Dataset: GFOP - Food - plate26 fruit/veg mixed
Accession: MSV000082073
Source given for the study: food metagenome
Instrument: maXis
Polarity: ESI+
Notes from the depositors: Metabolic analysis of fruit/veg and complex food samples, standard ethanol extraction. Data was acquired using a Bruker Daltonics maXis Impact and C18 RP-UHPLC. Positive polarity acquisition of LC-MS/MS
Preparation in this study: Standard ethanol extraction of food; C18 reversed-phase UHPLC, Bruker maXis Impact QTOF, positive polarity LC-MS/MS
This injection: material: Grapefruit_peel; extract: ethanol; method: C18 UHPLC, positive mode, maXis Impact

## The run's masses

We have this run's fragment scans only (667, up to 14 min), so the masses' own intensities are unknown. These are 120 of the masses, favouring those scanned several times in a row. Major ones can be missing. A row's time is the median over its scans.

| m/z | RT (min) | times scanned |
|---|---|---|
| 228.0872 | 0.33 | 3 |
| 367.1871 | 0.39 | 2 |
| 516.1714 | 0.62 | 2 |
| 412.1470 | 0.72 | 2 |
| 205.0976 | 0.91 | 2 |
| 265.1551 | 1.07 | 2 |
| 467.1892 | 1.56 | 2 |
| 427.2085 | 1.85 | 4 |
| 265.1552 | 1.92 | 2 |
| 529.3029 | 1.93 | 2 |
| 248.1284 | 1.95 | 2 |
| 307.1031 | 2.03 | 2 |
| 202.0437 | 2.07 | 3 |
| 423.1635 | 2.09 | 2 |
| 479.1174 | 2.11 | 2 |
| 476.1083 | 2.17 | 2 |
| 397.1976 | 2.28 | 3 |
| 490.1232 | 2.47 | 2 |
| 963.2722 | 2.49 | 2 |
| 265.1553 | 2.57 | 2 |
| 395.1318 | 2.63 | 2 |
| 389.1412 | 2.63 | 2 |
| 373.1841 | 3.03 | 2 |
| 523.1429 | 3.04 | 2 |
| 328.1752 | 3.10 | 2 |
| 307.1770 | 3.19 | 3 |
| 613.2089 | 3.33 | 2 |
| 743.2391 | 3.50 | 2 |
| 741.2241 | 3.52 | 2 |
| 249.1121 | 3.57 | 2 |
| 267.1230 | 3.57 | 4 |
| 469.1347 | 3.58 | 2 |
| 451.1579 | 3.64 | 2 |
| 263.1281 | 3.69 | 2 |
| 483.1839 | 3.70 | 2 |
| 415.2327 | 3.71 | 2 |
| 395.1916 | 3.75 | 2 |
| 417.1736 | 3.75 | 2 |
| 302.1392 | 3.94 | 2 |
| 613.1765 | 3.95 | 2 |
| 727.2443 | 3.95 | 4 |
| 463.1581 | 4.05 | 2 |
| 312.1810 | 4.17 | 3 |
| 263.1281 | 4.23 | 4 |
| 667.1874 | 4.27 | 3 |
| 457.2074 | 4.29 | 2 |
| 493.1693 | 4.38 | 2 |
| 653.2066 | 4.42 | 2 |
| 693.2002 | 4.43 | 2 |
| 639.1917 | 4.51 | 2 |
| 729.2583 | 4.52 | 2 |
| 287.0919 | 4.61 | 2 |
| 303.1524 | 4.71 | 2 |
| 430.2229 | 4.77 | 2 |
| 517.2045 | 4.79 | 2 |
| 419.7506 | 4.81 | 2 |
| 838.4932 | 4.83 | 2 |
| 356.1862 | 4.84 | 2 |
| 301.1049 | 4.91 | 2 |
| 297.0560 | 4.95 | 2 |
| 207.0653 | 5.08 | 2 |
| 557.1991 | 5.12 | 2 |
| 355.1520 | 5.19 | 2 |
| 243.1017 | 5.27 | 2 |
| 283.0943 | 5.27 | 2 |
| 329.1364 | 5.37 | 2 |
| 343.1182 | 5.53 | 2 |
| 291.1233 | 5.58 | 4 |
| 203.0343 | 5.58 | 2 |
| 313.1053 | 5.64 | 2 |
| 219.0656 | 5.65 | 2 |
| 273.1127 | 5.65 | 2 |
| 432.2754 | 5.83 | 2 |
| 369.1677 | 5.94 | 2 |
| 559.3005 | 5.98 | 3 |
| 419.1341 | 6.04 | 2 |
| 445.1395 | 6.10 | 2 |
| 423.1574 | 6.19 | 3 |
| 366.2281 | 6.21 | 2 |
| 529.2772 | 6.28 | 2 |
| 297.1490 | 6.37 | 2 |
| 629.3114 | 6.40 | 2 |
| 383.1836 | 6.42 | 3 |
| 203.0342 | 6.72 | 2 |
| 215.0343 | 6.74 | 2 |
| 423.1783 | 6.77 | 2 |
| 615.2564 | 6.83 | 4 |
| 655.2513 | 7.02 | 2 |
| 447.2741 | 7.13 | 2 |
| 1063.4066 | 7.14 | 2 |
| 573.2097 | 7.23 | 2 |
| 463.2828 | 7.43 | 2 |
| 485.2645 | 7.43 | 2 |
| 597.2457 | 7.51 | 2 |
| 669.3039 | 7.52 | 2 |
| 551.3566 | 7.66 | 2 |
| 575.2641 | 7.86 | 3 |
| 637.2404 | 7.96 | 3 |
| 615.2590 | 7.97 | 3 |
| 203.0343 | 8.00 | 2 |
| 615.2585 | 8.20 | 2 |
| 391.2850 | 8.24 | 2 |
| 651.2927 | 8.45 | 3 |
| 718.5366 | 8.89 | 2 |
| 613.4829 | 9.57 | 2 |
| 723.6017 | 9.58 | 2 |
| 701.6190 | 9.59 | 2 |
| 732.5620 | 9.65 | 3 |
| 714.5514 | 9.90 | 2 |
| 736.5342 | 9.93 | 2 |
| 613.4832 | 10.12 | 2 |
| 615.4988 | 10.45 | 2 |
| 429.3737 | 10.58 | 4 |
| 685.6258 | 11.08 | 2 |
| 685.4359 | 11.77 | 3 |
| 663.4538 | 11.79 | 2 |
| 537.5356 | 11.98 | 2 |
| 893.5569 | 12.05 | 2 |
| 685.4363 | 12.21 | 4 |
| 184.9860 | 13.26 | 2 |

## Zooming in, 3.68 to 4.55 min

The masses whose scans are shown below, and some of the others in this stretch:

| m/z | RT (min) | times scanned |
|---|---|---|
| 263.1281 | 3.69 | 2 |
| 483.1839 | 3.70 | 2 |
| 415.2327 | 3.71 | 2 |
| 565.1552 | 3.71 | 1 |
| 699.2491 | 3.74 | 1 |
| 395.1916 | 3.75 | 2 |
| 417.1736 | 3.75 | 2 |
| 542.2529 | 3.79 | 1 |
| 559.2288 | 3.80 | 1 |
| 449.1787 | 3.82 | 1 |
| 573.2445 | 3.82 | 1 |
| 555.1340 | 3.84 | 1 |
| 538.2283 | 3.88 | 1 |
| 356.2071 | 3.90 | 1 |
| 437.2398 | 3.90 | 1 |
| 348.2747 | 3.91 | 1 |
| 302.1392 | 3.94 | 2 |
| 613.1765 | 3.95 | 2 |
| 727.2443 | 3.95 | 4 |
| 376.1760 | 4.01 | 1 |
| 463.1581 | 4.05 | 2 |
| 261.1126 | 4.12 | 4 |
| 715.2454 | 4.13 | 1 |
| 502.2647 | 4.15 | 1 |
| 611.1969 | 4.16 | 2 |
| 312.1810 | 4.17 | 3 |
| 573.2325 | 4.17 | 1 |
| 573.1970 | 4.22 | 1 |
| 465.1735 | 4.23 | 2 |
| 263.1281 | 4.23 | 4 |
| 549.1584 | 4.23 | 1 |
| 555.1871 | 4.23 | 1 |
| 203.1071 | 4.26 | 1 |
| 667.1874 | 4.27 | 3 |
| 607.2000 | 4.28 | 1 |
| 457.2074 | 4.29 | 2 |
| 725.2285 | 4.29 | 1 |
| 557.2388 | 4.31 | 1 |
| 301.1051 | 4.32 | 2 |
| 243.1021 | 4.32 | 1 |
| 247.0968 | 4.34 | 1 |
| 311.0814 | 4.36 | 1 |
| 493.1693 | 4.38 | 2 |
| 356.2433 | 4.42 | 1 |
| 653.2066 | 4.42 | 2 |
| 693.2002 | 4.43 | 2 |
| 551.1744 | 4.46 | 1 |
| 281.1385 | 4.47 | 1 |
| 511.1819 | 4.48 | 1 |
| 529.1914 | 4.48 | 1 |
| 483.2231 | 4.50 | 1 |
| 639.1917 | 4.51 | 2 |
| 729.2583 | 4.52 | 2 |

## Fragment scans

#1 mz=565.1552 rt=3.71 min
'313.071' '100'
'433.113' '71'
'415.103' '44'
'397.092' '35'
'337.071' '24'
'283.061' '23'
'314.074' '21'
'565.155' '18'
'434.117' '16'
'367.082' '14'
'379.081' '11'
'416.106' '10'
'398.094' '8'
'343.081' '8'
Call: Likely formula C26H28O14 ([M+H]+, ion C26H29O14+). Estimated probability 1.00. Class: Flavonoids.
Chance of each structure for C26H28O14 [M+H]+:
  Isovitexin 2''-O-arabinoside, O=c1cc(-c2ccc(O)cc2)oc2cc(O)c(C3OC(CO)C(O)C(O)C3OC3OCC(O)C(O)C3O)c(O)c12 0.10
  O=c1cc(-c2ccc(O)cc2)oc2c(C3OC(CO)C(O)C(O)C3OC3OCC(O)C(O)C3O)c(O)cc(O)c12 0.06
  O=c1cc(-c2ccc(O)cc2)oc2c(C3OC(CO)C(O)C(O)C3OC3OC(CO)C(O)C3O)c(O)cc(O)c12 0.04
  other 0.80
Annotated peaks:
  m/z 565.155 C26H29O14+ (precursor)
  m/z 433.113 C21H21O10+
  m/z 415.103 C21H19O9+
  m/z 397.092 C21H17O8+
  m/z 367.082 C20H15O7+
  m/z 343.081 C18H15O7+
  m/z 337.071 C19H13O6+
  m/z 313.071 C17H13O6+
  m/z 283.061 C16H11O5+

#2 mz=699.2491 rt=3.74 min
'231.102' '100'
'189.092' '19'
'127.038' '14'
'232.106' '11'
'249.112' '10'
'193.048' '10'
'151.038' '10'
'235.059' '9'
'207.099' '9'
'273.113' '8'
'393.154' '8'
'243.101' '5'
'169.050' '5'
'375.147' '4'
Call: Tentative composition C32H43O17+. Estimated probability 0.54.
Annotated peaks:
  m/z 393.154 C20H25O8+
  m/z 273.113 C16H17O4+
  m/z 249.112 C14H17O4+
  m/z 231.102 C14H15O3+
  m/z 189.092 C12H13O2+
  m/z 169.050 C8H9O4+
  m/z 127.038 C6H7O3+

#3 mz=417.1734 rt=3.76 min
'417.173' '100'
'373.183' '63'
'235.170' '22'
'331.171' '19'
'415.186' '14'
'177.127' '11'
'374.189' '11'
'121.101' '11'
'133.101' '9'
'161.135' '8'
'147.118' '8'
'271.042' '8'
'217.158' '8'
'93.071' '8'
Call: Likely formula C17H30O10 ([M+Na]+, ion C17H30NaO10+). Estimated probability 0.91. Class: Fatty Acyls. This scan alone may not settle the call.
Annotated peaks:
  m/z 417.173 C17H30NaO10+ (precursor)
  m/z 373.183 C16H30NaO8+ (loss of CO2)
  m/z 271.042 C9H12NaO8+
  m/z 235.170 C15H23O2+
  m/z 177.127 C12H17O+
  m/z 147.118 C11H15+
  m/z 133.101 C10H13+
  m/z 121.101 C9H13+
  m/z 93.071 C7H9+

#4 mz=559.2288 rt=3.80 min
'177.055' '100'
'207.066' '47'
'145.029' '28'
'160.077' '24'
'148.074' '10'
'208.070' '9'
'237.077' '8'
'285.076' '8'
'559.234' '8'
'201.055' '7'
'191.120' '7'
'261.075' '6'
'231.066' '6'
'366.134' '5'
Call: Tentative composition C28H35N2O10+. Estimated probability 0.54.
Annotated peaks:
  m/z 559.234 C28H35N2O10+ (precursor)
  m/z 366.134 C21H20NO5+
  m/z 285.076 C16H13O5+
  m/z 237.077 C12H13O5+
  m/z 231.066 C13H11O4+
  m/z 207.066 C11H11O4+
  m/z 201.055 C12H9O3+
  m/z 177.055 C10H9O3+
  m/z 160.077 C10H10NO+
  m/z 145.029 C9H5O2+

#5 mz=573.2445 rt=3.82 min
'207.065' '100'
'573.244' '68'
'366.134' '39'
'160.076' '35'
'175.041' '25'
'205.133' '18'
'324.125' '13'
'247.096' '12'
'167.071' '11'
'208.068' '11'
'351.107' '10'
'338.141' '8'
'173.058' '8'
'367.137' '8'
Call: Likely formula C29H36N2O10 ([M+H]+, ion C29H37N2O10+). Estimated probability 0.73.
Annotated peaks:
  m/z 573.244 C29H37N2O10+ (precursor)
  m/z 366.134 C21H20NO5+
  m/z 351.107 C17H19O8+
  m/z 247.096 C14H15O4+
  m/z 207.065 C11H11O4+
  m/z 205.133 C12H17N2O+
  m/z 167.071 C9H11O3+
  m/z 160.076 C10H10NO+

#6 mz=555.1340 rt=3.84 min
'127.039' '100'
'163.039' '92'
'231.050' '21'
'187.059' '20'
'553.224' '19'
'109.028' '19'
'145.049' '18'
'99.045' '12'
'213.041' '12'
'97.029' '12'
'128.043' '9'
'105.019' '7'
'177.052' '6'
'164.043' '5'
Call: By mass alone: 127.039 C6H7O3+, 109.028 C6H5O2+, 105.019 C3H5O4+, 99.045 C5H7O2+.

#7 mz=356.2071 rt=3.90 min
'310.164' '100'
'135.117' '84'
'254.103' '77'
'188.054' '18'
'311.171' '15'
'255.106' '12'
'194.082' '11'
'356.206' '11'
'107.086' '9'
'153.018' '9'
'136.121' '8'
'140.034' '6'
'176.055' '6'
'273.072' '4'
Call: Likely formula C18H29NO6 ([M+H]+, ion C18H30NO6+). Estimated probability 0.77.
Annotated peaks:
  m/z 356.206 C18H30NO6+ (precursor)
  m/z 254.103 C12H16NO5+
  m/z 194.082 C10H12NO3+
  m/z 153.018 C7H5O4+
  m/z 140.034 C6H6NO3+
  m/z 135.117 C10H15+
  m/z 107.086 C8H11+

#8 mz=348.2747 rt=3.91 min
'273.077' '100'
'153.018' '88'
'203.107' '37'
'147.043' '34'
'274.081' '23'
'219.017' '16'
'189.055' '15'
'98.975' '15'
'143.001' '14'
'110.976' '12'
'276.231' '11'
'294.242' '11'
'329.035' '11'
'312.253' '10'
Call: Tentative composition C18H38NO5+. This scan alone may not settle the call. Much of the strong signal is not assigned to this ion.

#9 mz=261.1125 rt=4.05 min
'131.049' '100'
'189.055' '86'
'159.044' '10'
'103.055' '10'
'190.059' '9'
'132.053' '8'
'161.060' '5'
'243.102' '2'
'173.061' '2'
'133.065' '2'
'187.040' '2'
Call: Likely formula C15H16O4 ([M+H]+, ion C15H17O4+). Estimated probability 0.74. Class: Coumarins and derivatives.
Chance of each structure:
  Meranzin, COc1ccc2ccc(=O)oc2c1CC(O)C(C)(C)O as [M+H-H2O]+ 0.13
  Isomeranzin, COc1ccc2ccc(=O)oc2c1CC(=O)C(C)C as [M+H]+ 0.09
  Meranzin, COc1ccc2ccc(=O)oc2c1CC1OC1(C)C as [M+H]+ 0.08
  other 0.70
Annotated peaks:
  m/z 189.055 C11H9O3+ (loss of C4H8O)
  m/z 161.060 C10H9O2+
  m/z 159.044 C10H7O2+
  m/z 131.049 C9H7O+
  m/z 103.055 C8H7+

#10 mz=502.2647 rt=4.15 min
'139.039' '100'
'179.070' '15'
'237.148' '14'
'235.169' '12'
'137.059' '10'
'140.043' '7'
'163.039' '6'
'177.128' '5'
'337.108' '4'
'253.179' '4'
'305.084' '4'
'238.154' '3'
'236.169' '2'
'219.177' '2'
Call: Tentative composition C24H40NO10+. Estimated probability 0.56.
Annotated peaks:
  m/z 235.169 C15H23O2+
  m/z 177.128 C12H17O+
  m/z 163.039 C9H7O3+
  m/z 139.039 C7H7O3+

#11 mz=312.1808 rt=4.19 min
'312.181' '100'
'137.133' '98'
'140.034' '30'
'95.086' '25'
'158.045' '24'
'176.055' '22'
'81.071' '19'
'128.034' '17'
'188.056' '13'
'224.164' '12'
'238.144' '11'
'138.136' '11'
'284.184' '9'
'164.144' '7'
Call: Likely formula C16H25NO5 ([M+H]+, ion C16H26NO5+). Estimated probability 0.76.
Annotated peaks:
  m/z 312.181 C16H26NO5+ (precursor)
  m/z 238.144 C13H20NO3+ (loss of C3H6O2)
  m/z 224.164 C13H22NO2+ (loss of C3H4O3)
  m/z 188.056 C7H10NO5+
  m/z 176.055 C6H10NO5+
  m/z 164.144 C11H18N+
  m/z 158.045 C6H8NO4+
  m/z 140.034 C6H6NO3+
  m/z 137.133 C10H17+
  m/z 128.034 C5H6NO3+
  m/z 95.086 C7H11+
  m/z 81.071 C6H9+

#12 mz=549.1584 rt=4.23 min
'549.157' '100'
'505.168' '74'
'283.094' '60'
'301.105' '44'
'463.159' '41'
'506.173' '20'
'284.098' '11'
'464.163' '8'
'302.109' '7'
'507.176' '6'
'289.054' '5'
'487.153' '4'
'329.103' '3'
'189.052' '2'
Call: Likely formula C24H30O13 ([M+Na]+, ion C24H30NaO13+). Estimated probability 0.99.
Annotated peaks:
  m/z 549.157 C24H30NaO13+ (precursor)
  m/z 505.168 C23H30NaO11+ (loss of CO2)
  m/z 463.159 C21H28NaO10+ (loss of C3H2O3)
  m/z 301.105 C15H18NaO5+
  m/z 289.054 C9H14NaO9+
  m/z 283.094 C15H16NaO4+

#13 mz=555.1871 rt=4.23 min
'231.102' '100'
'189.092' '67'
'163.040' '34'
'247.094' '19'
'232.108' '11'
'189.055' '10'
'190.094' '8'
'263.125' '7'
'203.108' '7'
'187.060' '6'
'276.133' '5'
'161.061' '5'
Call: Tentative composition C29H31O11+. This ion alone may not settle the call. Estimated probability 0.88.
Annotated peaks:
  m/z 231.102 C14H15O3+
  m/z 189.092 C12H13O2+
  m/z 189.055 C11H9O3+
  m/z 187.060 C8H11O5+
  m/z 163.040 C9H7O3+
  m/z 161.061 C10H9O2+

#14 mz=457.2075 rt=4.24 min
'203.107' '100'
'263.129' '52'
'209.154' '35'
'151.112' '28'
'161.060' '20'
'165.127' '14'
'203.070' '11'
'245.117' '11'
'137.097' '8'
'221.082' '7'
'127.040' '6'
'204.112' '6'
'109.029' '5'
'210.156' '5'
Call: Tentative composition C22H33O10+. Estimated probability 0.66.
Annotated peaks:
  m/z 263.129 C15H19O4+
  m/z 245.117 C15H17O3+
  m/z 221.082 C12H13O4+
  m/z 209.154 C13H21O2+
  m/z 203.107 C13H15O2+
  m/z 203.070 C12H11O3+
  m/z 165.127 C11H17O+
  m/z 161.060 C10H9O2+
  m/z 151.112 C10H15O+
  m/z 137.097 C9H13O+
  m/z 127.040 C6H7O3+
  m/z 109.029 C6H5O2+

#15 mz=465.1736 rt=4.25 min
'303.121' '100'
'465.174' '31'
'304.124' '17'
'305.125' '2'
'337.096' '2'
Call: Likely formula C21H30O10 ([M+Na]+, ion C21H30NaO10+). Estimated probability 0.91.
Annotated peaks:
  m/z 465.174 C21H30NaO10+ (precursor)
  m/z 303.121 C15H20NaO5+

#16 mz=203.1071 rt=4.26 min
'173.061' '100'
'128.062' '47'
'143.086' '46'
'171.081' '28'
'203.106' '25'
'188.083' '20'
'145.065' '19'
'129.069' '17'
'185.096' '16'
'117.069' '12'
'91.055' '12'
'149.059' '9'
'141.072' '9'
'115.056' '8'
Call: The ion is C13H15O2+. Estimated probability 1.00.
Annotated peaks:
  m/z 203.106 C13H15O2+ (precursor)
  m/z 188.083 C12H12O2+•
  m/z 185.096 C13H13O+ (loss of H2O)
  m/z 173.061 C11H9O2+ (loss of C2H6)
  m/z 171.081 C12H11O+ (loss of CH4O)
  m/z 149.059 C9H9O2+ (loss of C4H6)
  m/z 145.065 C10H9O+ (loss of C3H6O)
  m/z 143.086 C11H11+ (loss of C2H4O2)
  m/z 128.062 C10H8+•
  m/z 117.069 C9H9+ (loss of C4H6O2)
  m/z 91.055 C7H7+

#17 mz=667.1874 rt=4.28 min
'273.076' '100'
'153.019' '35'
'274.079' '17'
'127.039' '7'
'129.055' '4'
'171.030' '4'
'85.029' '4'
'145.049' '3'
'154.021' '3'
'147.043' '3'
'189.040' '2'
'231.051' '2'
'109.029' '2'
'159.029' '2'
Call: Likely 6''-O-Malonylnaringin, CC1OC(OC2C(Oc3cc(O)c4c(c3)OC(c3ccc(O)cc3)CC4=O)OC(COC(=O)CC(=O)O)C(O)C2O)C(O)C(O)C1O or a close isomer (C30H34O17, [M+H]+). Estimated probability 0.72. Class: Flavonoids.
Annotated peaks:
  m/z 273.076 C15H13O5+
  m/z 153.019 C7H5O4+
  m/z 129.055 C6H9O3+
  m/z 127.039 C6H7O3+

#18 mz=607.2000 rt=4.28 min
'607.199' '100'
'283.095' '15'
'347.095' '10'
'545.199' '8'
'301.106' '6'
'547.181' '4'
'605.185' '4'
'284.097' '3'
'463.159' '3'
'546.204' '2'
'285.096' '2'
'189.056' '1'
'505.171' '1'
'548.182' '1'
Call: Likely formula C27H36O14 ([M+Na]+, ion C27H36NaO14+). Estimated probability 0.98.
Chance of each structure for C27H36O14 [M+Na]+:
  COc1cc2oc(=O)ccc2cc1CC(O)C(C)(C)OC1OC(COC(=O)CC(C)(O)CC(=O)O)C(O)C(O)C1O (in silico) 0.17
  other 0.83
Annotated peaks:
  m/z 607.199 C27H36NaO14+ (precursor)
  m/z 545.199 C26H34NaO11+ (loss of CH2O3)
  m/z 463.159 C21H28NaO10+
  m/z 347.095 C12H20NaO10+
  m/z 301.106 C15H18NaO5+
  m/z 283.095 C15H16NaO4+
  m/z 189.056 C11H9O3+

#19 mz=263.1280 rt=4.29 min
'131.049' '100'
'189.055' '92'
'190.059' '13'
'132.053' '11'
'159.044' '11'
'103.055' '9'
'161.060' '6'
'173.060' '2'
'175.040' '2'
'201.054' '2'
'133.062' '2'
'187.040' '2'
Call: Likely formula C15H18O4 ([M+H]+, ion C15H19O4+). Estimated probability 1.00. Class: Coumarins and derivatives.
Chance of each structure for C15H18O4 [M+H]+:
  Osthol, COc1ccc2ccc(=O)oc2c1CCC(C)(C)O 0.10
  COc1ccc2ccc(=O)oc2c1CC(O)C(C)C (in silico) 0.07
  other 0.83
Annotated peaks:
  m/z 189.055 C11H9O3+ (loss of C4H10O)
  m/z 161.060 C10H9O2+
  m/z 159.044 C10H7O2+
  m/z 131.049 C9H7O+
  m/z 103.055 C8H7+

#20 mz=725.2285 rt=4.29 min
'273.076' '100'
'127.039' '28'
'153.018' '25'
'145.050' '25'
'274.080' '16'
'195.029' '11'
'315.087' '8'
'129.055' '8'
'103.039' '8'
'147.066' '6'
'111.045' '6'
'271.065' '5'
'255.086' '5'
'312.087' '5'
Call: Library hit: Melitidin; C33H40O18; [M+H]+; O1c2cc(OC3OC(COC(=O)CC(C)(O)CC(=O)O)C(O)C(O)C3OC3OC(C)C(O)C(O)C3O)cc(O)c2C(=O)CC1c1ccc(O)cc1. A positional isomer or stereoisomer could give the same spectrum.
Annotated peaks:
  m/z 315.087 C17H15O6+
  m/z 273.076 C15H13O5+
  m/z 195.029 C9H7O5+
  m/z 153.018 C7H5O4+
  m/z 147.066 C6H11O4+
  m/z 145.050 C6H9O4+
  m/z 129.055 C6H9O3+
  m/z 127.039 C6H7O3+
  m/z 111.045 C6H7O2+
  m/z 103.039 C4H7O3+

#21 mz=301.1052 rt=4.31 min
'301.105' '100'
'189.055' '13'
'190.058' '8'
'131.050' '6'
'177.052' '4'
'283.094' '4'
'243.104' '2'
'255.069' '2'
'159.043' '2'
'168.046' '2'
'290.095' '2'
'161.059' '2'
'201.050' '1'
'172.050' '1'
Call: [M+Na]+ of C15H18O5; best candidate, uncertain: Meranzin, COc1ccc2ccc(=O)oc2c1CC(O)C(C)(C)O. Estimated probability 0.64. Class: Coumarins and derivatives.
Chance of each structure for C15H18O5 [M+Na]+:
  Meranzin, COc1ccc2ccc(=O)oc2c1CC(O)C(C)(C)O 0.64
  other 0.36
Annotated peaks:
  m/z 301.105 C15H18NaO5+ (precursor)
  m/z 283.094 C15H16NaO4+ (loss of H2O)
  m/z 189.055 C11H9O3+
  m/z 177.052 C8H10NaO3+
  m/z 172.050 C9H9NaO2+•
  m/z 159.043 C8H8NaO2+
  m/z 131.050 C9H7O+

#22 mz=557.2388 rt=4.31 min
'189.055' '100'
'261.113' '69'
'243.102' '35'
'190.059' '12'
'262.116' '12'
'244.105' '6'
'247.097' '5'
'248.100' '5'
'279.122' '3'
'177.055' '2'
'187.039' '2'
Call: Elutes with scan 21, and together they fit one molecule, C15H18O5, as [M+Na]+ there and [2M+H]+ here. That would make the ion C30H37O10+.
Annotated peaks:
  m/z 261.113 C15H17O4+
  m/z 247.097 C14H15O4+
  m/z 243.102 C15H15O3+
  m/z 189.055 C11H9O3+

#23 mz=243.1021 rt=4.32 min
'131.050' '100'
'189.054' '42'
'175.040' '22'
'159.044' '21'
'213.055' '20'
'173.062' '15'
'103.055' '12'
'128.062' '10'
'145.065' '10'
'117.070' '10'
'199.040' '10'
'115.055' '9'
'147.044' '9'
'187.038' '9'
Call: Appears at about the same time as scan 21, and the two masses fit one molecule, C15H18O5, as [M+Na]+ there and [M+H-2H2O]+ here. So this ion is probably C15H15O3+.
Annotated peaks:
  m/z 213.055 C13H9O3+ (loss of C2H6)
  m/z 189.054 C11H9O3+ (loss of C4H6)
  m/z 175.040 C10H7O3+ (loss of C5H8)
  m/z 159.044 C10H7O2+ (loss of C5H8O)
  m/z 147.044 C9H7O2+ (loss of C6H8O)
  m/z 145.065 C10H9O+ (loss of C5H6O2)
  m/z 131.050 C9H7O+
  m/z 128.062 C10H8+•
  m/z 117.070 C9H9+
  m/z 115.055 C9H7+
  m/z 103.055 C8H7+

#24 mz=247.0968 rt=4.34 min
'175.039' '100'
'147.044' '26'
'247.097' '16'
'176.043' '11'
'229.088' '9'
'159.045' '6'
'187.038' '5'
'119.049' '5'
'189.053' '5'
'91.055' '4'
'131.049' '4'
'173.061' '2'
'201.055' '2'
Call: The ion is C14H15O4+. Estimated probability 1.00. Class: Coumarins and derivatives.
Annotated peaks:
  m/z 247.097 C14H15O4+ (precursor)
  m/z 175.039 C10H7O3+ (loss of C4H8O)
  m/z 159.045 C10H7O2+ (loss of C4H8O2)
  m/z 147.044 C9H7O2+
  m/z 131.049 C9H7O+
  m/z 119.049 C8H7O+
  m/z 91.055 C7H7+

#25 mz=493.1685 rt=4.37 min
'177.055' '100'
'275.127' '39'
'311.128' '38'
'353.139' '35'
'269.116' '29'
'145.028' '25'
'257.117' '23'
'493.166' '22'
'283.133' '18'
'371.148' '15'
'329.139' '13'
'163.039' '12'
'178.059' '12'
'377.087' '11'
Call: Likely formula C22H30O11 ([M+Na]+, ion C22H30NaO11+). This scan alone may not settle the call. Estimated probability 0.84.
Annotated peaks:
  m/z 493.166 C22H30NaO11+ (precursor)
  m/z 371.148 C19H24NaO6+
  m/z 353.139 C21H21O5+
  m/z 329.139 C19H21O5+
  m/z 311.128 C19H19O4+
  m/z 283.133 C18H19O3+
  m/z 275.127 C16H19O4+
  m/z 269.116 C15H18NaO3+
  m/z 257.117 C16H17O3+
  m/z 177.055 C10H9O3+
  m/z 163.039 C9H7O3+
  m/z 145.028 C9H5O2+

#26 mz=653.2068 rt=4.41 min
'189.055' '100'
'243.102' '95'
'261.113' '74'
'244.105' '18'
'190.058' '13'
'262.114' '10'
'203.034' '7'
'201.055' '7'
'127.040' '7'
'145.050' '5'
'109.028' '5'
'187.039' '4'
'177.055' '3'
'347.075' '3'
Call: The ion is C30H37O16+. Estimated probability 0.93.
Annotated peaks:
  m/z 261.113 C15H17O4+
  m/z 243.102 C15H15O3+
  m/z 203.034 C11H7O4+
  m/z 201.055 C12H9O3+
  m/z 189.055 C11H9O3+
  m/z 145.050 C6H9O4+
  m/z 127.040 C6H7O3+
  m/z 109.028 C6H5O2+

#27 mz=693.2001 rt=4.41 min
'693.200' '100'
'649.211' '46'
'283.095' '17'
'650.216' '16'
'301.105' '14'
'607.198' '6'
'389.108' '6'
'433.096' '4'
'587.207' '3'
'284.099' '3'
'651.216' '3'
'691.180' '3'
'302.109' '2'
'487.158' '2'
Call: Likely formula C30H38O17 ([M+Na]+, ion C30H38NaO17+). Estimated probability 0.98.
Annotated peaks:
  m/z 693.200 C30H38NaO17+ (precursor)
  m/z 649.211 C29H38NaO15+ (loss of CO2)
  m/z 487.158 C23H28NaO10+
  m/z 433.096 C15H22NaO13+
  m/z 301.105 C15H18NaO5+
  m/z 283.095 C15H16NaO4+

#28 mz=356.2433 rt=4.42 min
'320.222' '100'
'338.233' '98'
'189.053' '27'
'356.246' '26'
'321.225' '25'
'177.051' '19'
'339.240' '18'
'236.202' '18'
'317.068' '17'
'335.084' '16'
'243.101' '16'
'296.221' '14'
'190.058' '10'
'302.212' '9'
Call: Likely formula C19H33NO5 ([M+H]+, ion C19H34NO5+). Estimated probability 0.78.
Annotated peaks:
  m/z 356.246 C19H34NO5+ (precursor)
  m/z 338.233 C19H32NO4+ (loss of H2O)
  m/z 320.222 C19H30NO3+ (loss of 2 H2O)
  m/z 302.212 C19H28NO2+ (loss of 3 H2O)
  m/z 236.202 C15H26NO+

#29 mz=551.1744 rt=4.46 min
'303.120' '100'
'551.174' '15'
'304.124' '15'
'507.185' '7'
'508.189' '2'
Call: Likely formula C24H32O13 ([M+Na]+, ion C24H32NaO13+). Estimated probability 0.99.
Chance of each structure for C24H32O13 [M+Na]+:
  CC(C=CC1(O)C2(C)COC1(C)CC(=O)C2)=CC(=O)OC1OC(COC(=O)CC(=O)O)C(O)C(O)C1O (in silico) 0.12
  other 0.88
Annotated peaks:
  m/z 551.174 C24H32NaO13+ (precursor)
  m/z 507.185 C23H32NaO11+ (loss of CO2)
  m/z 303.120 C15H20NaO5+

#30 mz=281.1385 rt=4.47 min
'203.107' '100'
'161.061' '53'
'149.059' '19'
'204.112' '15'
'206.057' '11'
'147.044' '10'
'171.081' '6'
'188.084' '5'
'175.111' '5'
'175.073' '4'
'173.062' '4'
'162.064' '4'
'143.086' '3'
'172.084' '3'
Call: The ion is C15H21O5+. Estimated probability 0.99.
Annotated peaks:
  m/z 206.057 C11H10O4+•
  m/z 203.107 C13H15O2+ (loss of C2H6O3)
  m/z 171.081 C12H11O+
  m/z 161.061 C10H9O2+
  m/z 149.059 C9H9O2+
  m/z 147.044 C9H7O2+

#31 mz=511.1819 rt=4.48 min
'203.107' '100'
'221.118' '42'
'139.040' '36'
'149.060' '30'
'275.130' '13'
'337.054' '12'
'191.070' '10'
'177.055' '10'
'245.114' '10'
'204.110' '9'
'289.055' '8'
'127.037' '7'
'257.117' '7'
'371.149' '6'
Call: The ion is C24H31O12+. Estimated probability 0.96.
Annotated peaks:
  m/z 371.149 C21H23O6+
  m/z 257.117 C16H17O3+
  m/z 221.118 C13H17O3+
  m/z 203.107 C13H15O2+
  m/z 191.070 C11H11O3+
  m/z 177.055 C10H9O3+
  m/z 149.060 C9H9O2+
  m/z 139.040 C7H7O3+

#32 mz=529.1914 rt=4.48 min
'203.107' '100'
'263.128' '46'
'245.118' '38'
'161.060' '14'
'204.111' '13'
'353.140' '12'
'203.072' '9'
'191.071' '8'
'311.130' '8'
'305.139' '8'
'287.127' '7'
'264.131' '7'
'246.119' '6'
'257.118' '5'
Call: Elutes with scan 29, and the two masses fit one molecule, C24H32O13, as [M+Na]+ there and [M+H]+ here. The ion is then C24H33O13+.
Annotated peaks:
  m/z 353.140 C21H21O5+
  m/z 305.139 C17H21O5+
  m/z 287.127 C17H19O4+
  m/z 263.128 C15H19O4+
  m/z 257.118 C16H17O3+
  m/z 245.118 C15H17O3+
  m/z 203.107 C13H15O2+
  m/z 203.072 C12H11O3+
  m/z 191.071 C11H11O3+
  m/z 161.060 C10H9O2+

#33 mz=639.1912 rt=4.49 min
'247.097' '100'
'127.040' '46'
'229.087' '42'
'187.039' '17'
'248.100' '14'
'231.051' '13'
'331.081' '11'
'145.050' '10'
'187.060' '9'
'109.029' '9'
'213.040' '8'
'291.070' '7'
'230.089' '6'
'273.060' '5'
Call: Likely formula C29H34O16 ([M+H]+, ion C29H35O16+). Estimated probability 0.96.
Annotated peaks:
  m/z 331.081 C17H15O7+
  m/z 273.060 C11H13O8+
  m/z 247.097 C14H15O4+
  m/z 231.051 C9H11O7+
  m/z 229.087 C14H13O3+
  m/z 213.040 C9H9O6+
  m/z 187.060 C8H11O5+
  m/z 187.039 C11H7O3+
  m/z 145.050 C6H9O4+
  m/z 127.040 C6H7O3+
  m/z 109.029 C6H5O2+

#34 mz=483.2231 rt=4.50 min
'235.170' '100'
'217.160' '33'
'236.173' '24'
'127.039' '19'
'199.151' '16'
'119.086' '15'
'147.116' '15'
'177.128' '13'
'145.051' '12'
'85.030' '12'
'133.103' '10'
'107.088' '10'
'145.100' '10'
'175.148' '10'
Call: Tentative composition C24H35O10+. This ion alone may not settle the call. Estimated probability 0.89.
Annotated peaks:
  m/z 235.170 C15H23O2+
  m/z 177.128 C12H17O+
  m/z 175.148 C13H19+
  m/z 147.116 C11H15+
  m/z 127.039 C6H7O3+
  m/z 119.086 C9H11+

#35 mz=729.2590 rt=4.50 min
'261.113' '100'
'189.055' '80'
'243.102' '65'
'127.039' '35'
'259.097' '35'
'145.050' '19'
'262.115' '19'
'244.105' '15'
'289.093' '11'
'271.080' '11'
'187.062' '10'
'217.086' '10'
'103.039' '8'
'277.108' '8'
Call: By mass alone: 127.039 C6H7O3+, 103.039 C4H7O3+.

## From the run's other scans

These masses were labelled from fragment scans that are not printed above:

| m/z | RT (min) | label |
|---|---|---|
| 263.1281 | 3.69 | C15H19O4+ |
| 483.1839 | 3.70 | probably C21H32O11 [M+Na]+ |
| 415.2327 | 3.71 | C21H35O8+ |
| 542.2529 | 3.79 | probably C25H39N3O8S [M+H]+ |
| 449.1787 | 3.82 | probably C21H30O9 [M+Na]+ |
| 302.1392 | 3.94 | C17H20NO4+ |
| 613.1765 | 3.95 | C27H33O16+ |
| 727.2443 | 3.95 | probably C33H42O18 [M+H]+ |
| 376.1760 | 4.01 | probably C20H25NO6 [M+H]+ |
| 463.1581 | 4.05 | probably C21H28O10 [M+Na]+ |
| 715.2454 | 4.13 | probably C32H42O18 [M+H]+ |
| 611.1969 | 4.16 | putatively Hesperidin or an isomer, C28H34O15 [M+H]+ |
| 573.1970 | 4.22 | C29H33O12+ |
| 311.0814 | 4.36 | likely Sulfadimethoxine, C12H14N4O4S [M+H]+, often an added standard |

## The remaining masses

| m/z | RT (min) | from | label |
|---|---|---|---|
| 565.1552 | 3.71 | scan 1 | probably C26H28O14 [M+H]+ |
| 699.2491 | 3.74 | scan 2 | tentatively C32H43O17+ |
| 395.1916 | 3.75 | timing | probably [M+H]+ of the molecule that gives 417.1736 (C17H30O10) |
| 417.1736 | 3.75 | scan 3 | probably C17H30O10 [M+Na]+ |
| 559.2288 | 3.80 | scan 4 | tentatively C28H35N2O10+ |
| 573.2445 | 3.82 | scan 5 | probably C29H36N2O10 [M+H]+ |
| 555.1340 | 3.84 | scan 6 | unlabelled |
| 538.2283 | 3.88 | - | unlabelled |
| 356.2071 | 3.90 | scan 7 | probably C18H29NO6 [M+H]+ |
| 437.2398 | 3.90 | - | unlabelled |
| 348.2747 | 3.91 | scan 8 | tentatively C18H38NO5+ (the spectrum may be mixed) |
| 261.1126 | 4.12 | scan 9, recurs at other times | probably C15H16O4 [M+H]+ (perhaps background, or a peak's tail) |
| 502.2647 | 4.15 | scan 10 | tentatively C24H40NO10+ |
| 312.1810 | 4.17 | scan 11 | probably C16H25NO5 [M+H]+ |
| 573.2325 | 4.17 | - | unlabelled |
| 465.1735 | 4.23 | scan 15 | probably C21H30O10 [M+Na]+ |
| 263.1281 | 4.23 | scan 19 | probably C15H18O4 [M+H]+ |
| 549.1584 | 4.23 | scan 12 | probably C24H30O13 [M+Na]+ |
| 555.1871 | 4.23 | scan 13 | tentatively C29H31O11+ |
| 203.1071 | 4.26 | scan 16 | C13H15O2+ |
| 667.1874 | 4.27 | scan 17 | likely 6''-O-Malonylnaringin or an isomer, C30H34O17 [M+H]+ |
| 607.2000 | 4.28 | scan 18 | probably C27H36O14 [M+Na]+ |
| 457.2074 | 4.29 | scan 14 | tentatively C22H33O10+ |
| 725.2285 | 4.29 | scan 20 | putatively Melitidin or an isomer, C33H40O18 [M+H]+ |
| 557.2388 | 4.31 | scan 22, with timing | probably [2M+H]+ of the molecule that gives 301.1051 (tentatively Meranzin) |
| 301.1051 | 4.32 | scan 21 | tentatively Meranzin, C15H18O5 [M+Na]+ |
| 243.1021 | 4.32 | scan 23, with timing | probably [M+H-2H2O]+ of the molecule that gives 301.1051 (tentatively Meranzin) |
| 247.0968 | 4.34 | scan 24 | C14H15O4+ |
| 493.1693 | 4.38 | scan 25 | probably C22H30O11 [M+Na]+ |
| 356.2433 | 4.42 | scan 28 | probably C19H33NO5 [M+H]+ |
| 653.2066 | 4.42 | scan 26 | C30H37O16+ |
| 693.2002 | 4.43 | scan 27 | probably C30H38O17 [M+Na]+ |
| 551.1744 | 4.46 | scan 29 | probably C24H32O13 [M+Na]+ |
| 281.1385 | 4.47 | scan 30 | C15H21O5+ |
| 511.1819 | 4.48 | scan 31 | C24H31O12+ |
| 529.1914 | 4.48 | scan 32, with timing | probably [M+H]+ of the molecule that gives 551.1744 (C24H32O13) |
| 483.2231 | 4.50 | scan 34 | tentatively C24H35O10+ |
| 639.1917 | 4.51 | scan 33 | probably C29H34O16 [M+H]+ |
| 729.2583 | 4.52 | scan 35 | unlabelled |

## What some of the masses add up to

- At 3.75 min, 2 masses probably come from one molecule, C17H30O10: 417.1736 [M+Na]+ and 395.1916 [M+H]+.
- At 4.32 min, 3 masses probably come from one molecule, tentatively Meranzin (C15H18O5): 301.1051 [M+Na]+, 243.1021 [M+H-2H2O]+ and 557.2388 [2M+H]+.
- At 4.46 min, 2 masses probably come from one molecule, C24H32O13: 551.1744 [M+Na]+ and 529.1914 [M+H]+.